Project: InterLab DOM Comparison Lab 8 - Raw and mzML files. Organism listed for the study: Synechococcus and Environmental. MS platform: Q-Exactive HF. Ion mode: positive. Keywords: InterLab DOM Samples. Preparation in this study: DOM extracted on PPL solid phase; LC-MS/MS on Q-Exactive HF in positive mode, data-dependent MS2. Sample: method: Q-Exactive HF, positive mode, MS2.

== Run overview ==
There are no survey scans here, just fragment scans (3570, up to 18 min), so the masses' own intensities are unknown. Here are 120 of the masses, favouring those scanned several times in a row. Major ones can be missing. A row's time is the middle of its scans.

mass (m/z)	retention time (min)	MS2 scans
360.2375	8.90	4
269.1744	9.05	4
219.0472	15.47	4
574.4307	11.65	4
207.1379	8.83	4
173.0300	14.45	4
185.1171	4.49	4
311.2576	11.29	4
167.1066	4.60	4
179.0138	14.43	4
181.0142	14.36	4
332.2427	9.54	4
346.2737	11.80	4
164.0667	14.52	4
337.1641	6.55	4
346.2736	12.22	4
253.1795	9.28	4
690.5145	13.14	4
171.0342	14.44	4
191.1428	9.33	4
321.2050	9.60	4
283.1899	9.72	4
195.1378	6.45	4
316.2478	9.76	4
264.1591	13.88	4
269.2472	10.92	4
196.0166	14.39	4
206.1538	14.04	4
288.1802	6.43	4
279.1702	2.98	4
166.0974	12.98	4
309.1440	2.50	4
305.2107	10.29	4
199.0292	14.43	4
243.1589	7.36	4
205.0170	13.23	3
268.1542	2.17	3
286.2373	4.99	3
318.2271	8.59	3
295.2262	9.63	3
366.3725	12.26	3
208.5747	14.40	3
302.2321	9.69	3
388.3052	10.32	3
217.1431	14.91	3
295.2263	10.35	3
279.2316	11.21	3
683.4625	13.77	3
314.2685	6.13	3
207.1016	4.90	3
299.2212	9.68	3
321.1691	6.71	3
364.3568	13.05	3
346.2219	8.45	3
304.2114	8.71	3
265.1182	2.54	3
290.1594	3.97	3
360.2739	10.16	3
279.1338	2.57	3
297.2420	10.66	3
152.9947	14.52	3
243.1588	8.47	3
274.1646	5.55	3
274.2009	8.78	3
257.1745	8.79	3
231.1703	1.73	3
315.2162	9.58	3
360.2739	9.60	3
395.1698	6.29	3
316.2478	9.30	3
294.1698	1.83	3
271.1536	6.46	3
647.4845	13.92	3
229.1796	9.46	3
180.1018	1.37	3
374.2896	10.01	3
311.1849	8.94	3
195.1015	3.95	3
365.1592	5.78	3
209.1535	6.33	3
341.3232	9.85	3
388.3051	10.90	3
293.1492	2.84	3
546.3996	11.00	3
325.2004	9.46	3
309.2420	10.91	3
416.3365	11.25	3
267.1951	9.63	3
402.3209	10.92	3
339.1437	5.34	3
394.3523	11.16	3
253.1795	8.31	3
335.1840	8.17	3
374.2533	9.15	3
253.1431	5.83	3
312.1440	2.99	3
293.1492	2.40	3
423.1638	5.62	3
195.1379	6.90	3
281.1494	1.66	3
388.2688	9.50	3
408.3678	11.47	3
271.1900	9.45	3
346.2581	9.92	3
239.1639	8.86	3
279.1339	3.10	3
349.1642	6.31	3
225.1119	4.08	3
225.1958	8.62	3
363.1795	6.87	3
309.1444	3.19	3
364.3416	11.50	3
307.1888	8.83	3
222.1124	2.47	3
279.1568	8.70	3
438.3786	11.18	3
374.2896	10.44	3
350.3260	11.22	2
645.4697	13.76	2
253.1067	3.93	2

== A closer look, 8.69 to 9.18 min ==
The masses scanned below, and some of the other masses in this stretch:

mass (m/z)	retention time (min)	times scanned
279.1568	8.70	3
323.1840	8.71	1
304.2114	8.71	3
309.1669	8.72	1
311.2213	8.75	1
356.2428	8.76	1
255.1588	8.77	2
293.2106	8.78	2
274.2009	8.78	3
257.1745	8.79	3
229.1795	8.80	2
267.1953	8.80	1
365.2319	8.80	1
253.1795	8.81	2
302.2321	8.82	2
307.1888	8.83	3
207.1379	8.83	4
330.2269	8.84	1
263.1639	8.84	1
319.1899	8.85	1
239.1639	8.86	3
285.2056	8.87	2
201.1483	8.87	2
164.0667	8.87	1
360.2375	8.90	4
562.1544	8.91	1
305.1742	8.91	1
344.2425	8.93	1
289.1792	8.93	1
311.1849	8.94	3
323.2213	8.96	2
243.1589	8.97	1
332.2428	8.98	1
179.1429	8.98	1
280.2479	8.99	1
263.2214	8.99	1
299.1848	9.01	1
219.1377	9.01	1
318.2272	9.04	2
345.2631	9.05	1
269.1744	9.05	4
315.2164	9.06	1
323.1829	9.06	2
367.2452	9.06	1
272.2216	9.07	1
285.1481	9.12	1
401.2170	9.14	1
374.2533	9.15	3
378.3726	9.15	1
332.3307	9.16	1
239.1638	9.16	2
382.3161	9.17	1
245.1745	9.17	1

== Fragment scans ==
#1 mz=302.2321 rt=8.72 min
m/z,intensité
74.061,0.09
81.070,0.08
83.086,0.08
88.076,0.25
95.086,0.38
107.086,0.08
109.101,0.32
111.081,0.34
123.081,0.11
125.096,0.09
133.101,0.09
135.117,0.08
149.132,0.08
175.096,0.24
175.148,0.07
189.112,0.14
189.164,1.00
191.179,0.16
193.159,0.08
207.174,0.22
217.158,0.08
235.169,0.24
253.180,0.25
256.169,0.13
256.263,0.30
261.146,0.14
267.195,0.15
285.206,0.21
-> Ion formula C16H32NO4+; adduct and structure open.
Peak formulas, by exact mass:
- 81.070 = C6H9+
- 83.086 = C6H11+
- 95.086 = C7H11+
- 107.086 = C8H11+
- 109.101 = C8H13+ (loss of C8H19NO4)
- 111.081 = C7H11O+ (loss of C9H21NO3)
- 123.081 = C8H11O+
- 125.096 = C8H13O+ (loss of C8H19NO3)
- 133.101 = C10H13+
- 135.117 = C10H15+
- 149.132 = C11H17+
- 175.096 = C8H15O4+ (loss of C8H17N)
- 175.148 = C13H19+
- 189.112 = C9H17O4+ (loss of C7H15N)
- 189.164 = C14H21+
- 191.179 = C14H23+
- 193.159 = C13H21O+
- 207.174 = C14H23O+
- 217.158 = C15H21O+
- 235.169 = C15H23O2+
- 253.180 = C15H25O3+
- 267.195 = C16H27O3+ (loss of H2O + NH3)
- 285.206 = C16H29O4+ (loss of NH3)

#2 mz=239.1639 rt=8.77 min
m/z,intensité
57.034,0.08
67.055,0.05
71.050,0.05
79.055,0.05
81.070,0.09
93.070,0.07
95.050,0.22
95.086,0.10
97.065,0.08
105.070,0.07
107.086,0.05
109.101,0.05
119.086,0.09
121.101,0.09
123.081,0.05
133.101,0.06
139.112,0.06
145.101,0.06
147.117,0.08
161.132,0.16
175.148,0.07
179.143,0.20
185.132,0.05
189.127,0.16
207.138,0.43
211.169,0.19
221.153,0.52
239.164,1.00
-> Level 3: related to the [M+H]+ ion of Methyl jasmonate, CCC=CCC1C(=O)CCC1CC(=O)OC, with +CH2 (+14.0157 Da). Likely C14H22O3, observed as [M+H]+. The scaffold is a hypothesis.
Peak formulas, by exact mass:
- 57.034 = C3H5O+ (loss of C11H18O2)
- 67.055 = C5H7+ (loss of C9H16O3)
- 71.050 = C4H7O+ (loss of C10H16O2)
- 79.055 = C6H7+ (loss of C8H16O3)
- 81.070 = C6H9+ (loss of C8H14O3)
- 93.070 = C7H9+ (loss of C7H14O3)
- 95.050 = C6H7O+ (loss of C8H16O2)
- 95.086 = C7H11+ (loss of C7H12O3)
- 97.065 = C6H9O+ (loss of C8H14O2)
- 105.070 = C8H9+ (loss of C6H14O3)
- 107.086 = C8H11+ (loss of C6H12O3)
- 109.101 = C8H13+ (loss of C6H10O3)
- 119.086 = C9H11+ (loss of C5H12O3)
- 121.101 = C9H13+ (loss of C5H10O3)
- 123.081 = C8H11O+ (loss of C6H12O2)
- 133.101 = C10H13+ (loss of C4H10O3)
- 145.101 = C11H13+
- 147.117 = C11H15+ (loss of C3H8O3)
- 161.132 = C12H17+ (loss of C2H6O3)
- 175.148 = C13H19+ (loss of CH2O2 + H2O)
- 179.143 = C12H19O+ (loss of C2H4O2)
- 189.127 = C13H17O+
- 207.138 = C13H19O2+ (loss of CH4O)
- 221.153 = C14H21O2+ (loss of H2O)
- 239.164 = precursor

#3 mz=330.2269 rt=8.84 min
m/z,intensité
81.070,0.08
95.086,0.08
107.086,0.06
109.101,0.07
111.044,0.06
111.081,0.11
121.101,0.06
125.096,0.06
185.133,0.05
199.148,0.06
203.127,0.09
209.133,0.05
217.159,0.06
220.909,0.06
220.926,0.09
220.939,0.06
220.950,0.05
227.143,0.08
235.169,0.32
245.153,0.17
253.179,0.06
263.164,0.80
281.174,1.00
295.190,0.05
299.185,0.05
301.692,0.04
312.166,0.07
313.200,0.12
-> Ion formula C17H32NO5+; adduct and structure open.
Peak formulas, by exact mass:
- 81.070 = C6H9+
- 95.086 = C7H11+
- 107.086 = C8H11+
- 109.101 = C8H13+
- 111.044 = C6H7O2+
- 111.081 = C7H11O+
- 121.101 = C9H13+
- 125.096 = C8H13O+
- 185.133 = C14H17+
- 199.148 = C15H19+
- 203.127 = C10H19O4+ (loss of C7H13NO)
- 217.159 = C15H21O+
- 227.143 = C16H19O+
- 235.169 = C15H23O2+
- 245.153 = C16H21O2+
- 253.179 = C15H25O3+ (loss of C2H7NO2)
- 263.164 = C16H23O3+
- 281.174 = C16H25O4+
- 295.190 = C17H27O4+ (loss of H2O + NH3)
- 299.185 = C16H27O5+ (loss of CH5N)

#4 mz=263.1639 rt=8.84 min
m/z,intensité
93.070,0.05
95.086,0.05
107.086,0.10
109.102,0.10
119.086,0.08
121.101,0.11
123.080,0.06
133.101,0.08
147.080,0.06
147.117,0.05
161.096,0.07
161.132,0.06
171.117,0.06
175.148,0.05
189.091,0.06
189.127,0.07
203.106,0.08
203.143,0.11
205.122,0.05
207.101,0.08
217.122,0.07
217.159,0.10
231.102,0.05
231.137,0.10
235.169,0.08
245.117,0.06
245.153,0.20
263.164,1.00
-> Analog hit: artemisinin | CC1CCC2C(C)C(=O)OC3OC4(C)CCC1C32OO4 | [M+H-H2O]+ | delta -1.9793 | +CH2 -O. That gives C16H23O3+. The scaffold is a hypothesis.
Peak formulas, by exact mass:
- 93.070 = C7H9+ (loss of C9H14O3)
- 95.086 = C7H11+ (loss of C9H12O3)
- 107.086 = C8H11+ (loss of C8H12O3)
- 119.086 = C9H11+ (loss of C7H12O3)
- 121.101 = C9H13+ (loss of C7H10O3)
- 123.080 = C8H11O+ (loss of C8H12O2)
- 133.101 = C10H13+ (loss of C6H10O3)
- 147.080 = C10H11O+ (loss of C6H12O2)
- 147.117 = C11H15+ (loss of C5H8O3)
- 161.096 = C11H13O+ (loss of C5H10O2)
- 161.132 = C12H17+ (loss of C4H6O3)
- 171.117 = C13H15+ (loss of C3H8O3)
- 175.148 = C13H19+ (loss of C3H4O3)
- 189.091 = C12H13O2+ (loss of C4H10O)
- 189.127 = C13H17O+ (loss of C3H6O2)
- 203.143 = C14H19O+ (loss of C2H4O2)
- 205.122 = C13H17O2+ (loss of C3H6O)
- 207.101 = C12H15O3+ (loss of C4H8)
- 217.159 = C15H21O+ (loss of CH2O2)
- 235.169 = C15H23O2+ (loss of CO)
- 245.153 = C16H21O2+ (loss of H2O)
- 263.164 = precursor

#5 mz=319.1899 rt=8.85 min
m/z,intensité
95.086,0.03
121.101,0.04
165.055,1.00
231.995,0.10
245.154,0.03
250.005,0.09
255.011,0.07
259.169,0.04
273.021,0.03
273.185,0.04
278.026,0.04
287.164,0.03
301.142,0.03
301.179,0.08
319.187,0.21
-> Ion formula C19H27O4+; adduct and structure open.
Peak formulas, by exact mass:
- 165.055 = C9H9O3+ (loss of C10H18O)
- 319.187 = precursor

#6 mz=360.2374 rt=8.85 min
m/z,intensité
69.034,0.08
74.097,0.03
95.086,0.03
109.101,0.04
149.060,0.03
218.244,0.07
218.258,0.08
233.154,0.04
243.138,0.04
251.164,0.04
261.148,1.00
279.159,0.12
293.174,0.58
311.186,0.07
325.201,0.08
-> Ion C18H34NO6+, likely [M+NH4]+ of C18H30O6; structure open.
Peak formulas, by exact mass:
- 69.034 = C4H5O+
- 233.154 = C15H21O2+
- 251.164 = C15H23O3+
- 261.148 = C16H21O3+
- 279.159 = C16H23O4+
- 293.174 = C17H25O4+
- 311.186 = C17H27O5+
- 325.201 = C18H29O5+ (loss of H2O + NH3)

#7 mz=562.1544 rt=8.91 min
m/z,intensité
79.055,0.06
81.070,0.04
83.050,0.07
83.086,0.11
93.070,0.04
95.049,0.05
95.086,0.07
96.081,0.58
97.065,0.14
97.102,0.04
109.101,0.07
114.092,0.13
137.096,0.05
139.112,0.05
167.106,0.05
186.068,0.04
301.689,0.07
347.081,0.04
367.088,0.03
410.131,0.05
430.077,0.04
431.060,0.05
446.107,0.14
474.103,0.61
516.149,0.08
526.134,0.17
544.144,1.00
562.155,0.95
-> Neutral losses: 2 H2O to 526.134. Fragments with one fitting formula: 139.112 C9H15O+, 114.092 C6H12NO+, 109.101 C8H13+, 97.065 C6H9O+, 96.081 C6H10N+, 95.086 C7H11+, 83.086 C6H11+, 83.050 C5H7O+, 79.055 C6H7+. Candidate ion formulas, none certain: C18H32N3O15S+, score 0.20.

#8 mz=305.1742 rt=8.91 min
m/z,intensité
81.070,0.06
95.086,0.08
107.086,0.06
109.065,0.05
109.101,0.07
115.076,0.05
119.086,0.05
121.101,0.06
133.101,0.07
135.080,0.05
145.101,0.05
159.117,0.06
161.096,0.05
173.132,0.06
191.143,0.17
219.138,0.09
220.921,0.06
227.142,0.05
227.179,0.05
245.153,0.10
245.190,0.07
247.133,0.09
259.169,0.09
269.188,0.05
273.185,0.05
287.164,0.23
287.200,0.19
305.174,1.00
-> Ion formula C18H25O4+; adduct and structure open.
Peak formulas, by exact mass:
- 81.070 = C6H9+
- 95.086 = C7H11+
- 107.086 = C8H11+ (loss of C10H14O4)
- 109.065 = C7H9O+ (loss of C11H16O3)
- 109.101 = C8H13+ (loss of C10H12O4)
- 115.076 = C6H11O2+ (loss of C12H14O2)
- 119.086 = C9H11+ (loss of C9H14O4)
- 121.101 = C9H13+ (loss of C9H12O4)
- 133.101 = C10H13+ (loss of C8H12O4)
- 135.080 = C9H11O+ (loss of C9H14O3)
- 145.101 = C11H13+ (loss of C7H12O4)
- 159.117 = C12H15+ (loss of C6H10O4)
- 161.096 = C11H13O+ (loss of C7H12O3)
- 173.132 = C13H17+ (loss of C5H8O4)
- 191.143 = C13H19O+ (loss of C5H6O3)
- 219.138 = C14H19O2+ (loss of C4H6O2)
- 227.179 = C17H23+ (loss of CH2O4)
- 245.153 = C16H21O2+ (loss of C2H4O2)
- 247.133 = C15H19O3+ (loss of C3H6O)
- 259.169 = C17H23O2+ (loss of CH2O2)
- 287.164 = C18H23O3+ (loss of H2O)
- 305.174 = precursor

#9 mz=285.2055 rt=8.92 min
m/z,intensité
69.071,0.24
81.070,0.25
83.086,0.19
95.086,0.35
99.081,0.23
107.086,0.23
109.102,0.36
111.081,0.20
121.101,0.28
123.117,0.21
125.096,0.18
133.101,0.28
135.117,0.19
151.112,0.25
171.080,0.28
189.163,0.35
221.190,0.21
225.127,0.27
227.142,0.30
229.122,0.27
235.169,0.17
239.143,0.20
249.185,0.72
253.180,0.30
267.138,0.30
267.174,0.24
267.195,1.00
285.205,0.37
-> Ion C16H29O4+, likely [M+H]+ of C16H28O4; structure open.
Peak formulas, by exact mass:
- 69.071 = C5H9+
- 81.070 = C6H9+
- 83.086 = C6H11+
- 95.086 = C7H11+ (loss of C9H18O4)
- 99.081 = C6H11O+ (loss of C10H18O3)
- 107.086 = C8H11+ (loss of C8H18O4)
- 109.102 = C8H13+ (loss of C8H16O4)
- 111.081 = C7H11O+ (loss of C9H18O3)
- 121.101 = C9H13+ (loss of C7H16O4)
- 123.117 = C9H15+ (loss of C7H14O4)
- 125.096 = C8H13O+ (loss of C8H16O3)
- 133.101 = C10H13+
- 135.117 = C10H15+ (loss of C6H14O4)
- 151.112 = C10H15O+ (loss of C6H14O3)
- 189.163 = C14H21+
- 221.190 = C15H25O+ (loss of CH2O2 + H2O)
- 235.169 = C15H23O2+
- 249.185 = C16H25O2+ (loss of 2 H2O)
- 253.180 = C15H25O3+ (loss of CH4O)
- 267.195 = C16H27O3+ (loss of H2O)
- 285.205 = precursor

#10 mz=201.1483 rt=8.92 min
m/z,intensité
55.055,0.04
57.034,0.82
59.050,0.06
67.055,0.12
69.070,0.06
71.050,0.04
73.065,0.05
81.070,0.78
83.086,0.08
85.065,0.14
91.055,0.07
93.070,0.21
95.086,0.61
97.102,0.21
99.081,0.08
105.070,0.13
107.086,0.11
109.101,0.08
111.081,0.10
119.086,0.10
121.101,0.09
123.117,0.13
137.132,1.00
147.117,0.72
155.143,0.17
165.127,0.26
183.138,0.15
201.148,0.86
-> Ion C11H21O3+, likely [M+H]+ of C11H20O3; structure open.
Possible structures for C11H20O3 [M+H]+ (probability):
- 8-propionyl caprylic acid, CCC(=O)CCCCCCCC(=O)O 0.18
- not listed 0.82
Peak formulas, by exact mass:
- 57.034 = C3H5O+ (loss of C8H16O2)
- 59.050 = C3H7O+ (loss of C8H14O2)
- 67.055 = C5H7+ (loss of C6H14O3)
- 69.070 = C5H9+ (loss of C6H12O3)
- 73.065 = C4H9O+ (loss of C7H12O2)
- 81.070 = C6H9+ (loss of C5H12O3)
- 83.086 = C6H11+ (loss of C5H10O3)
- 85.065 = C5H9O+ (loss of C6H12O2)
- 91.055 = C7H7+
- 93.070 = C7H9+
- 95.086 = C7H11+ (loss of C4H10O3)
- 97.102 = C7H13+ (loss of C4H8O3)
- 99.081 = C6H11O+ (loss of C5H10O2)
- 105.070 = C8H9+
- 107.086 = C8H11+
- 109.101 = C8H13+ (loss of C3H8O3)
- 111.081 = C7H11O+ (loss of C4H10O2)
- 119.086 = C9H11+
- 121.101 = C9H13+
- 123.117 = C9H15+ (loss of C2H6O3)
- 137.132 = C10H17+ (loss of CH2O2 + H2O)
- 147.117 = C11H15+ (loss of 3 H2O)
- 155.143 = C10H19O+ (loss of CH2O2)
- 165.127 = C11H17O+ (loss of 2 H2O)
- 183.138 = C11H19O2+ (loss of H2O)
- 201.148 = precursor

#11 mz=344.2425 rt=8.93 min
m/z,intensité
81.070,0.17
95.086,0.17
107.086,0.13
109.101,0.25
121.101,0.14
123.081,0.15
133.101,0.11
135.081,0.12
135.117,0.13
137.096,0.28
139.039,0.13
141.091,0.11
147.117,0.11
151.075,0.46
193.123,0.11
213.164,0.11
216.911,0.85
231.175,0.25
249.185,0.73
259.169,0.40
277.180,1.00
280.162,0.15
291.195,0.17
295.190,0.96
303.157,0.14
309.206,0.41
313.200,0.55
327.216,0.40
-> Ion C18H34NO5+, likely [M+NH4]+ of C18H30O5; structure open.
Peak formulas, by exact mass:
- 81.070 = C6H9+
- 95.086 = C7H11+
- 107.086 = C8H11+
- 109.101 = C8H13+
- 121.101 = C9H13+
- 123.081 = C8H11O+
- 133.101 = C10H13+
- 135.081 = C9H11O+
- 135.117 = C10H15+
- 137.096 = C9H13O+
- 139.039 = C7H7O3+
- 141.091 = C8H13O2+
- 147.117 = C11H15+
- 151.075 = C9H11O2+
- 213.164 = C16H21+
- 231.175 = C16H23O+
- 249.185 = C16H25O2+
- 259.169 = C17H23O2+
- 277.180 = C17H25O3+
- 291.195 = C18H27O3+ (loss of 2 H2O + NH3)
- 295.190 = C17H27O4+
- 309.206 = C18H29O4+ (loss of H2O + NH3)
- 327.216 = C18H31O5+ (loss of NH3)

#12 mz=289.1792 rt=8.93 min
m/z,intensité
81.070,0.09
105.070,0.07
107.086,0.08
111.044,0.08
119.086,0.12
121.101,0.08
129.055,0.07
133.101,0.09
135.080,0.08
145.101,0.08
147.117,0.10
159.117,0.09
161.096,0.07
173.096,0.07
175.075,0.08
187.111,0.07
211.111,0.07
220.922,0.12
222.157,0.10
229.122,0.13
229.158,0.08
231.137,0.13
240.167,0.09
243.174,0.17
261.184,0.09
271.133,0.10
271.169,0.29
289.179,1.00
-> Ion formula C18H25O3+; adduct and structure open.
Peak formulas, by exact mass:
- 81.070 = C6H9+
- 105.070 = C8H9+ (loss of C10H16O3)
- 107.086 = C8H11+ (loss of C10H14O3)
- 111.044 = C6H7O2+ (loss of C12H18O)
- 119.086 = C9H11+ (loss of C9H14O3)
- 121.101 = C9H13+ (loss of C9H12O3)
- 129.055 = C6H9O3+ (loss of C12H16)
- 133.101 = C10H13+ (loss of C8H12O3)
- 135.080 = C9H11O+ (loss of C9H14O2)
- 145.101 = C11H13+ (loss of C7H12O3)
- 147.117 = C11H15+ (loss of C7H10O3)
- 159.117 = C12H15+ (loss of C6H10O3)
- 161.096 = C11H13O+ (loss of C7H12O2)
- 173.096 = C12H13O+ (loss of C6H12O2)
- 175.075 = C11H11O2+ (loss of C7H14O)
- 187.111 = C13H15O+ (loss of C5H10O2)
- 211.111 = C15H15O+
- 229.122 = C15H17O2+ (loss of C3H8O)
- 229.158 = C16H21O+ (loss of C2H4O2)
- 231.137 = C15H19O2+ (loss of C3H6O)
- 243.174 = C17H23O+ (loss of CH2O2)
- 271.169 = C18H23O2+ (loss of H2O)
- 289.179 = precursor

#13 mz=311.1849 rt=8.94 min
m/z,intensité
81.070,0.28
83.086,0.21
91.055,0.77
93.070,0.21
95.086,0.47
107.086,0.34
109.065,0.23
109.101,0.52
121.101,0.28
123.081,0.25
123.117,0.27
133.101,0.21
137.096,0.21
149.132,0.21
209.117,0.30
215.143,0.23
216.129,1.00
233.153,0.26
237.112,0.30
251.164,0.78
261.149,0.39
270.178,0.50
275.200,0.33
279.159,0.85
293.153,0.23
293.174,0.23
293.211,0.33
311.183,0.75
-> Neutral losses: H2O to 293.174, CH4O to 279.159, C2H4O2 to 251.164, C6H10O5 to 149.132. Fragments with one fitting formula: 149.132 C11H17+, 137.096 C9H13O+, 133.101 C10H13+, 123.117 C9H15+, 123.081 C8H11O+, 121.101 C9H13+, 109.101 C8H13+, 109.065 C7H9O+, 107.086 C8H11+, 95.086 C7H11+, 93.070 C7H9+, 91.055 C7H7+, 83.086 C6H11+, 81.070 C6H9+.

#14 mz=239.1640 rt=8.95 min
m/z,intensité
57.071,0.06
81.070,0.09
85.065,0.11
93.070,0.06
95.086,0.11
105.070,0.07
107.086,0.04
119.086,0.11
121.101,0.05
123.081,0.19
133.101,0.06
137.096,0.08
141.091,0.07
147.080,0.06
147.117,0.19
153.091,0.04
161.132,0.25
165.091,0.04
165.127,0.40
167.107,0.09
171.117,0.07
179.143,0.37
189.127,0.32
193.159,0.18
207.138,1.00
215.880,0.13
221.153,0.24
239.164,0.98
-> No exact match. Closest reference: Methyl jasmonate, CCC=CCC1C(=O)CCC1CC(=O)OC ([M+H]+ 225.1485), shifted by +14.0157 (+CH2). Likely C14H22O3, observed as [M+H]+. Reads as one more CH2 (methylated form or homolog). The formula is firmer than the structure.
Peak formulas, by exact mass:
- 57.071 = C4H9+ (loss of C10H14O3)
- 81.070 = C6H9+ (loss of C8H14O3)
- 85.065 = C5H9O+ (loss of C9H14O2)
- 93.070 = C7H9+ (loss of C7H14O3)
- 95.086 = C7H11+ (loss of C7H12O3)
- 105.070 = C8H9+ (loss of C6H14O3)
- 107.086 = C8H11+ (loss of C6H12O3)
- 119.086 = C9H11+ (loss of C5H12O3)
- 121.101 = C9H13+ (loss of C5H10O3)
- 123.081 = C8H11O+ (loss of C6H12O2)
- 133.101 = C10H13+ (loss of C4H10O3)
- 137.096 = C9H13O+ (loss of C5H10O2)
- 147.117 = C11H15+ (loss of C3H8O3)
- 161.132 = C12H17+ (loss of C2H6O3)
- 165.091 = C10H13O2+ (loss of C4H10O)
- 165.127 = C11H17O+ (loss of C3H6O2)
- 179.143 = C12H19O+ (loss of C2H4O2)
- 189.127 = C13H17O+
- 207.138 = C13H19O2+ (loss of CH4O)
- 221.153 = C14H21O2+ (loss of H2O)
- 239.164 = precursor

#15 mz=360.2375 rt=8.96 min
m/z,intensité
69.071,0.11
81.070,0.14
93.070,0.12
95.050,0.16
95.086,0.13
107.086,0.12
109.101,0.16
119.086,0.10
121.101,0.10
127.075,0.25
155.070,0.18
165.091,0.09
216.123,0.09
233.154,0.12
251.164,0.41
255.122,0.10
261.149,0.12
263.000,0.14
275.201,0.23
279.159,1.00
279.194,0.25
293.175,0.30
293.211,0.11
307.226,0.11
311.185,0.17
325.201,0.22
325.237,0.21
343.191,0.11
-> Ion C18H34NO6+, likely [M+NH4]+ of C18H30O6; structure open.
Peak formulas, by exact mass:
- 69.071 = C5H9+
- 81.070 = C6H9+
- 93.070 = C7H9+
- 95.050 = C6H7O+
- 95.086 = C7H11+
- 107.086 = C8H11+
- 109.101 = C8H13+
- 119.086 = C9H11+
- 121.101 = C9H13+
- 127.075 = C7H11O2+
- 155.070 = C8H11O3+
- 165.091 = C10H13O2+
- 216.123 = C10H18NO4+ (loss of C8H16O2)
- 233.154 = C15H21O2+
- 251.164 = C15H23O3+
- 261.149 = C16H21O3+
- 279.159 = C16H23O4+
- 293.175 = C17H25O4+
- 311.185 = C17H27O5+
- 325.201 = C18H29O5+ (loss of H2O + NH3)

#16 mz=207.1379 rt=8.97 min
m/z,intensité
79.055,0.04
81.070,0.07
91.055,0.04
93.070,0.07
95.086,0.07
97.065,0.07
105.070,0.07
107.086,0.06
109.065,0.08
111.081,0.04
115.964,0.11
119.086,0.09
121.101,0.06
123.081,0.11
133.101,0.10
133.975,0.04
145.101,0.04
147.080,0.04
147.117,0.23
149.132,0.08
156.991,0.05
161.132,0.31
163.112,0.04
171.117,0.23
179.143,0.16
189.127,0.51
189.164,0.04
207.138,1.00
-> Ion formula C13H19O2+; adduct and structure open.
Peak formulas, by exact mass:
- 79.055 = C6H7+ (loss of C7H12O2)
- 81.070 = C6H9+ (loss of C7H10O2)
- 91.055 = C7H7+ (loss of C6H12O2)
- 93.070 = C7H9+ (loss of C6H10O2)
- 95.086 = C7H11+ (loss of C6H8O2)
- 97.065 = C6H9O+ (loss of C7H10O)
- 105.070 = C8H9+ (loss of C5H10O2)
- 107.086 = C8H11+ (loss of C5H8O2)
- 109.065 = C7H9O+ (loss of C6H10O)
- 111.081 = C7H11O+ (loss of C6H8O)
- 119.086 = C9H11+ (loss of C4H8O2)
- 121.101 = C9H13+ (loss of C4H6O2)
- 123.081 = C8H11O+ (loss of C5H8O)
- 133.101 = C10H13+ (loss of C3H6O2)
- 145.101 = C11H13+ (loss of C2H6O2)
- 147.080 = C10H11O+ (loss of C3H8O)
- 147.117 = C11H15+ (loss of C2H4O2)
- 149.132 = C11H17+ (loss of C2H2O2)
- 161.132 = C12H17+ (loss of CH2O2)
- 163.112 = C11H15O+ (loss of C2H4O)
- 171.117 = C13H15+ (loss of 2 H2O)
- 179.143 = C12H19O+ (loss of CO)
- 189.127 = C13H17O+ (loss of H2O)
- 207.138 = precursor

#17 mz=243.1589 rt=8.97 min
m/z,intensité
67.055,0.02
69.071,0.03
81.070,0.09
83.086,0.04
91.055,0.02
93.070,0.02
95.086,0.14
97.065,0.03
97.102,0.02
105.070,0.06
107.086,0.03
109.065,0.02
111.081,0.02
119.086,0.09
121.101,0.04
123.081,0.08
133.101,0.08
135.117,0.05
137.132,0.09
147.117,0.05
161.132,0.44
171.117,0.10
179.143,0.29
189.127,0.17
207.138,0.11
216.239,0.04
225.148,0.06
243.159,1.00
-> Ion formula C13H23O4+; adduct and structure open. Class: Fatty Acyls.
Peak formulas, by exact mass:
- 67.055 = C5H7+ (loss of C8H16O4)
- 69.071 = C5H9+ (loss of C8H14O4)
- 81.070 = C6H9+ (loss of C7H14O4)
- 83.086 = C6H11+ (loss of C7H12O4)
- 91.055 = C7H7+
- 93.070 = C7H9+ (loss of C6H14O4)
- 95.086 = C7H11+ (loss of C6H12O4)
- 97.065 = C6H9O+ (loss of C7H14O3)
- 97.102 = C7H13+ (loss of C6H10O4)
- 105.070 = C8H9+
- 107.086 = C8H11+ (loss of C5H12O4)
- 109.065 = C7H9O+ (loss of C6H14O3)
- 111.081 = C7H11O+ (loss of C6H12O3)
- 119.086 = C9H11+
- 121.101 = C9H13+ (loss of C4H10O4)
- 123.081 = C8H11O+ (loss of C5H12O3)
- 133.101 = C10H13+
- 135.117 = C10H15+ (loss of C3H8O4)
- 137.132 = C10H17+ (loss of C3H6O4)
- 147.117 = C11H15+
- 161.132 = C12H17+
- 171.117 = C13H15+
- 179.143 = C12H19O+ (loss of CH2O2 + H2O)
- 189.127 = C13H17O+ (loss of 3 H2O)
- 207.138 = C13H19O2+ (loss of 2 H2O)
- 225.148 = C13H21O3+ (loss of H2O)
- 243.159 = precursor

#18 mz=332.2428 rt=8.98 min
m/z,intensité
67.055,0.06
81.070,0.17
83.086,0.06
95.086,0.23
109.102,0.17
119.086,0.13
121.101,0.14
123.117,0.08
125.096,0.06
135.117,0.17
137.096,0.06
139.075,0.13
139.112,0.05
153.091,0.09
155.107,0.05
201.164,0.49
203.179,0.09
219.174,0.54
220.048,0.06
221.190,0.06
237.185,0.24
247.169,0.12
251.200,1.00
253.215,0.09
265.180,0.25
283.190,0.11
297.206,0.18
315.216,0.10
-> Ion formula C17H34NO5+; adduct and structure open.
Peak formulas, by exact mass:
- 67.055 = C5H7+
- 81.070 = C6H9+
- 83.086 = C6H11+
- 95.086 = C7H11+
- 109.102 = C8H13+
- 119.086 = C9H11+
- 121.101 = C9H13+
- 123.117 = C9H15+
- 125.096 = C8H13O+
- 135.117 = C10H15+
- 137.096 = C9H13O+
- 139.075 = C8H11O2+
- 139.112 = C9H15O+ (loss of C8H19NO4)
- 153.091 = C9H13O2+
- 155.107 = C9H15O2+ (loss of C8H19NO3)
- 201.164 = C15H21+
- 203.179 = C15H23+
- 219.174 = C15H23O+
- 221.190 = C15H25O+
- 237.185 = C15H25O2+
- 247.169 = C16H23O2+
- 251.200 = C16H27O2+
- 265.180 = C16H25O3+
- 283.190 = C16H27O4+
- 297.206 = C17H29O4+ (loss of H2O + NH3)

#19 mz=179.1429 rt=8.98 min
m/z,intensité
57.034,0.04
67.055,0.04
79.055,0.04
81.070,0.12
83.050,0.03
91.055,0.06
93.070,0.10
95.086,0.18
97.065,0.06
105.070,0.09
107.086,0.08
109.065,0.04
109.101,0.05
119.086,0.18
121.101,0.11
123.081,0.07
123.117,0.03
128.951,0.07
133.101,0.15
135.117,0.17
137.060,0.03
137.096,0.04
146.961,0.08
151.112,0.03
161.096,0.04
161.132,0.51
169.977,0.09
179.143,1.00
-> Ion formula C12H19O+; adduct and structure open.
Peak formulas, by exact mass:
- 57.034 = C3H5O+ (loss of C9H14)
- 67.055 = C5H7+ (loss of C7H12O)
- 79.055 = C6H7+ (loss of C6H12O)
- 81.070 = C6H9+ (loss of C6H10O)
- 83.050 = C5H7O+ (loss of C7H12)
- 91.055 = C7H7+ (loss of C5H12O)
- 93.070 = C7H9+ (loss of C5H10O)
- 95.086 = C7H11+ (loss of C5H8O)
- 97.065 = C6H9O+ (loss of C6H10)
- 105.070 = C8H9+ (loss of C4H10O)
- 107.086 = C8H11+ (loss of C4H8O)
- 109.065 = C7H9O+ (loss of C5H10)
- 109.101 = C8H13+ (loss of C4H6O)
- 119.086 = C9H11+ (loss of C3H8O)
- 121.101 = C9H13+ (loss of C3H6O)
- 123.081 = C8H11O+ (loss of C4H8)
- 123.117 = C9H15+ (loss of C3H4O)
- 133.101 = C10H13+ (loss of C2H6O)
- 135.117 = C10H15+ (loss of C2H4O)
- 137.096 = C9H13O+ (loss of C3H6)
- 151.112 = C10H15O+ (loss of C2H4)
- 161.132 = C12H17+ (loss of H2O)
- 179.143 = precursor

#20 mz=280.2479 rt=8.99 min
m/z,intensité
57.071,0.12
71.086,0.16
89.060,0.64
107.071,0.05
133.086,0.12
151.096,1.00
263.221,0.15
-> Ion C14H34NO4+, likely [M+NH4]+ of C14H30O4; structure open. Class: Organooxygen compounds.
Possible structures for C14H30O4 [M+NH4]+ (probability):
- 2-[2-(2-octoxyethoxy)ethoxy]ethanol, CCCCCCCCOCCOCCOCCO 0.43
- not listed 0.57
Peak formulas, by exact mass:
- 57.071 = C4H9+
- 71.086 = C5H11+
- 107.071 = C4H11O3+ (loss of C10H23NO)
- 151.096 = C6H15O4+ (loss of C8H19N)
- 263.221 = C14H31O4+ (loss of NH3)

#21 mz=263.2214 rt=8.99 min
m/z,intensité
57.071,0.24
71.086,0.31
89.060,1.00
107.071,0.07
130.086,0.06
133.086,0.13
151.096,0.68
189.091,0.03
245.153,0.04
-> Elutes with scan 20, and together they fit one molecule, C14H30O4, as [M+NH4]+ there and [M+H]+ here. [M+H]+ of C14H30O4; a weak lead is 2-[2-(2-octoxyethoxy)ethoxy]ethanol, CCCCCCCCOCCOCCOCCO or something close to it. Class: Organooxygen compounds.
Possible structures for C14H30O4 [M+H]+ (probability):
- 2-[2-(2-octoxyethoxy)ethoxy]ethanol, CCCCCCCCOCCOCCOCCO 0.37
- not listed 0.63
Peak formulas, by exact mass:
- 57.071 = C4H9+
- 71.086 = C5H11+ (loss of C9H20O4)
- 107.071 = C4H11O3+ (loss of C10H20O)
- 151.096 = C6H15O4+ (loss of C8H16)

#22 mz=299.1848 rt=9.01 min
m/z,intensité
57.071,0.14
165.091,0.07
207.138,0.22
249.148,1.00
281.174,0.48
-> Ion C16H27O5+, likely [M+H]+ of C16H26O5; structure open.
Peak formulas, by exact mass:
- 57.071 = C4H9+
- 165.091 = C10H13O2+ (loss of C6H14O3)
- 207.138 = C13H19O2+ (loss of C3H8O3)
- 249.148 = C15H21O3+
- 281.174 = C16H25O4+ (loss of H2O)

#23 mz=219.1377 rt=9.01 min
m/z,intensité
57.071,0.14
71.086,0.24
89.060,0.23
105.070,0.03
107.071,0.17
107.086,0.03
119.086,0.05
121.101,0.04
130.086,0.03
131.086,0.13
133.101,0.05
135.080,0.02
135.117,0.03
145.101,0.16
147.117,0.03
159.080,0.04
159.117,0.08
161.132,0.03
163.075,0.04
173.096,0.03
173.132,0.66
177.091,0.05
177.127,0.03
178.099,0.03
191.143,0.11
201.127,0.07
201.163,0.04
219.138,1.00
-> Ion formula C14H19O2+; adduct and structure open.
Peak formulas, by exact mass:
- 57.071 = C4H9+ (loss of C10H10O2)
- 71.086 = C5H11+ (loss of C9H8O2)
- 105.070 = C8H9+ (loss of C6H10O2)
- 107.086 = C8H11+ (loss of C6H8O2)
- 119.086 = C9H11+ (loss of C5H8O2)
- 121.101 = C9H13+ (loss of C5H6O2)
- 131.086 = C10H11+ (loss of C4H8O2)
- 133.101 = C10H13+ (loss of C4H6O2)
- 135.117 = C10H15+ (loss of C4H4O2)
- 145.101 = C11H13+ (loss of C3H6O2)
- 147.117 = C11H15+ (loss of C3H4O2)
- 159.080 = C11H11O+ (loss of C3H8O)
- 159.117 = C12H15+ (loss of C2H4O2)
- 161.132 = C12H17+ (loss of C2H2O2)
- 163.075 = C10H11O2+ (loss of C4H8)
- 173.132 = C13H17+ (loss of CH2O2)
- 177.091 = C11H13O2+ (loss of C3H6)
- 177.127 = C12H17O+ (loss of C2H2O)
- 191.143 = C13H19O+ (loss of CO)
- 201.127 = C14H17O+ (loss of H2O)
- 219.138 = precursor

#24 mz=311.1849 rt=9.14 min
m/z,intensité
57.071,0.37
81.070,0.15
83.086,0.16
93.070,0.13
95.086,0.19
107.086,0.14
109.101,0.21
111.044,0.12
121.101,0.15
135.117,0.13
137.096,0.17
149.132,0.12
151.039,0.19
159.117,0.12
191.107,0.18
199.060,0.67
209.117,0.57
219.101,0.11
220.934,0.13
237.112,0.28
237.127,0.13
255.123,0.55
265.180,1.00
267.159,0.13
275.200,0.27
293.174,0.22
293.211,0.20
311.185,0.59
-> Best ion formula, uncertain: C17H27O5+.
Peak formulas, by exact mass:
- 57.071 = C4H9+
- 81.070 = C6H9+
- 83.086 = C6H11+
- 93.070 = C7H9+
- 95.086 = C7H11+
- 107.086 = C8H11+
- 109.101 = C8H13+
- 111.044 = C6H7O2+
- 121.101 = C9H13+ (loss of C8H14O5)
- 135.117 = C10H15+ (loss of C7H12O5)
- 137.096 = C9H13O+ (loss of C8H14O4)
- 149.132 = C11H17+ (loss of C6H10O5)
- 151.039 = C8H7O3+ (loss of C9H20O2)
- 159.117 = C12H15+ (loss of C5H12O5)
- 191.107 = C12H15O2+ (loss of C5H12O3)
- 199.060 = C9H11O5+ (loss of C8H16)
- 209.117 = C12H17O3+ (loss of C5H10O2)
- 237.112 = C13H17O4+ (loss of C4H10O)
- 255.123 = C13H19O5+ (loss of C4H8)
- 265.180 = C16H25O3+ (loss of CH2O2)
- 267.159 = C15H23O4+ (loss of C2H4O)
- 311.185 = precursor

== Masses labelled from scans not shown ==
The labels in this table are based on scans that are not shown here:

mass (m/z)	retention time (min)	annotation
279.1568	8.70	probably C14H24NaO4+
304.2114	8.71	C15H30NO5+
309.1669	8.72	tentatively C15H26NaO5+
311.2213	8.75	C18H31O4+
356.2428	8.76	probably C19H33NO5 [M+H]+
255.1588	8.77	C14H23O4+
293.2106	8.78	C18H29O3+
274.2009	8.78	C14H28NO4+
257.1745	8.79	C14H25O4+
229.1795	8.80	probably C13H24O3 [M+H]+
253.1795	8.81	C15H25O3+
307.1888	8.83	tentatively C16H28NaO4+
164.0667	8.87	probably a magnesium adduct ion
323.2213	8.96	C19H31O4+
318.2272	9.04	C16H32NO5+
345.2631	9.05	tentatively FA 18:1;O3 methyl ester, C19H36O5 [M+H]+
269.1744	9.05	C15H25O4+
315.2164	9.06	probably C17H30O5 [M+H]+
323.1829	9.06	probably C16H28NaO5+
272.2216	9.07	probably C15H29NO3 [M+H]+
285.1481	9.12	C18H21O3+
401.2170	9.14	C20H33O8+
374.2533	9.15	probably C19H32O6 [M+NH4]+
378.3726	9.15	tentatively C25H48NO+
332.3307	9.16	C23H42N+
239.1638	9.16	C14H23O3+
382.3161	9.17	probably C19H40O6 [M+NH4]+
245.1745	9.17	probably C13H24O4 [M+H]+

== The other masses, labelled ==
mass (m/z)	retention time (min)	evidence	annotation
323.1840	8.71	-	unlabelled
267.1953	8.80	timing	probably [M+H-H2O]+ of the molecule that gives 285.2056 (C16H28O4)
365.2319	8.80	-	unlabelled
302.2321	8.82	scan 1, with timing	probably [M+NH4]+ of the molecule that gives 285.2056 (C16H28O4)
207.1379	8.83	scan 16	C13H19O2+
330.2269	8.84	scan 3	C17H32NO5+
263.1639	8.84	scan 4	C16H23O3+
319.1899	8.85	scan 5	C19H27O4+
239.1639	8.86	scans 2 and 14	probably C14H22O3 [M+H]+
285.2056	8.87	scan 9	probably C16H28O4 [M+H]+
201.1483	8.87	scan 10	probably C11H20O3 [M+H]+
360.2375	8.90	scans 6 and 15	probably C18H30O6 [M+NH4]+
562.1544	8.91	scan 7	unlabelled
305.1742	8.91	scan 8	C18H25O4+
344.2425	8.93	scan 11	probably C18H30O5 [M+NH4]+
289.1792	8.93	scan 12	C18H25O3+
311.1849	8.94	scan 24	tentatively C17H27O5+
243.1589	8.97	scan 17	C13H23O4+
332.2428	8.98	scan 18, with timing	probably [M+NH4]+ of the molecule that gives 315.2164 (C17H30O5)
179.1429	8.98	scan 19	C12H19O+
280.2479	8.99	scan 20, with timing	probably [M+NH4]+ of the molecule that gives 263.2214 (tentatively 2-[2-(2-octoxyethoxy)ethoxy]ethanol or an isomer), usually a lab contaminant
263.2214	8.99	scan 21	tentatively 2-[2-(2-octoxyethoxy)ethoxy]ethanol or an isomer, C14H30O4 [M+H]+, usually a lab contaminant
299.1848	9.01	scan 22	probably C16H26O5 [M+H]+
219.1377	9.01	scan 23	C14H19O2+
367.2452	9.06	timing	probably [M+Na]+ of the molecule that gives 345.2631 (tentatively FA 18:1;O3 methyl ester)

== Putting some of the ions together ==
- At 8.87 min, 3 masses probably come from one molecule, C16H28O4: 285.2056 [M+H]+, 302.2321 [M+NH4]+ and 267.1953 [M+H-H2O]+.
- At 8.99 min, 2 masses probably come from one molecule, tentatively 2-[2-(2-octoxyethoxy)ethoxy]ethanol or an isomer (C14H30O4), usually a lab contaminant: 263.2214 [M+H]+ and 280.2479 [M+NH4]+.
- At 9.05 min, 2 masses probably come from one molecule, tentatively FA 18:1;O3 methyl ester (C19H36O5): 345.2631 [M+H]+ and 367.2452 [M+Na]+.
- At 9.06 min, 2 masses probably come from one molecule, C17H30O5: 315.2164 [M+H]+ and 332.2428 [M+NH4]+.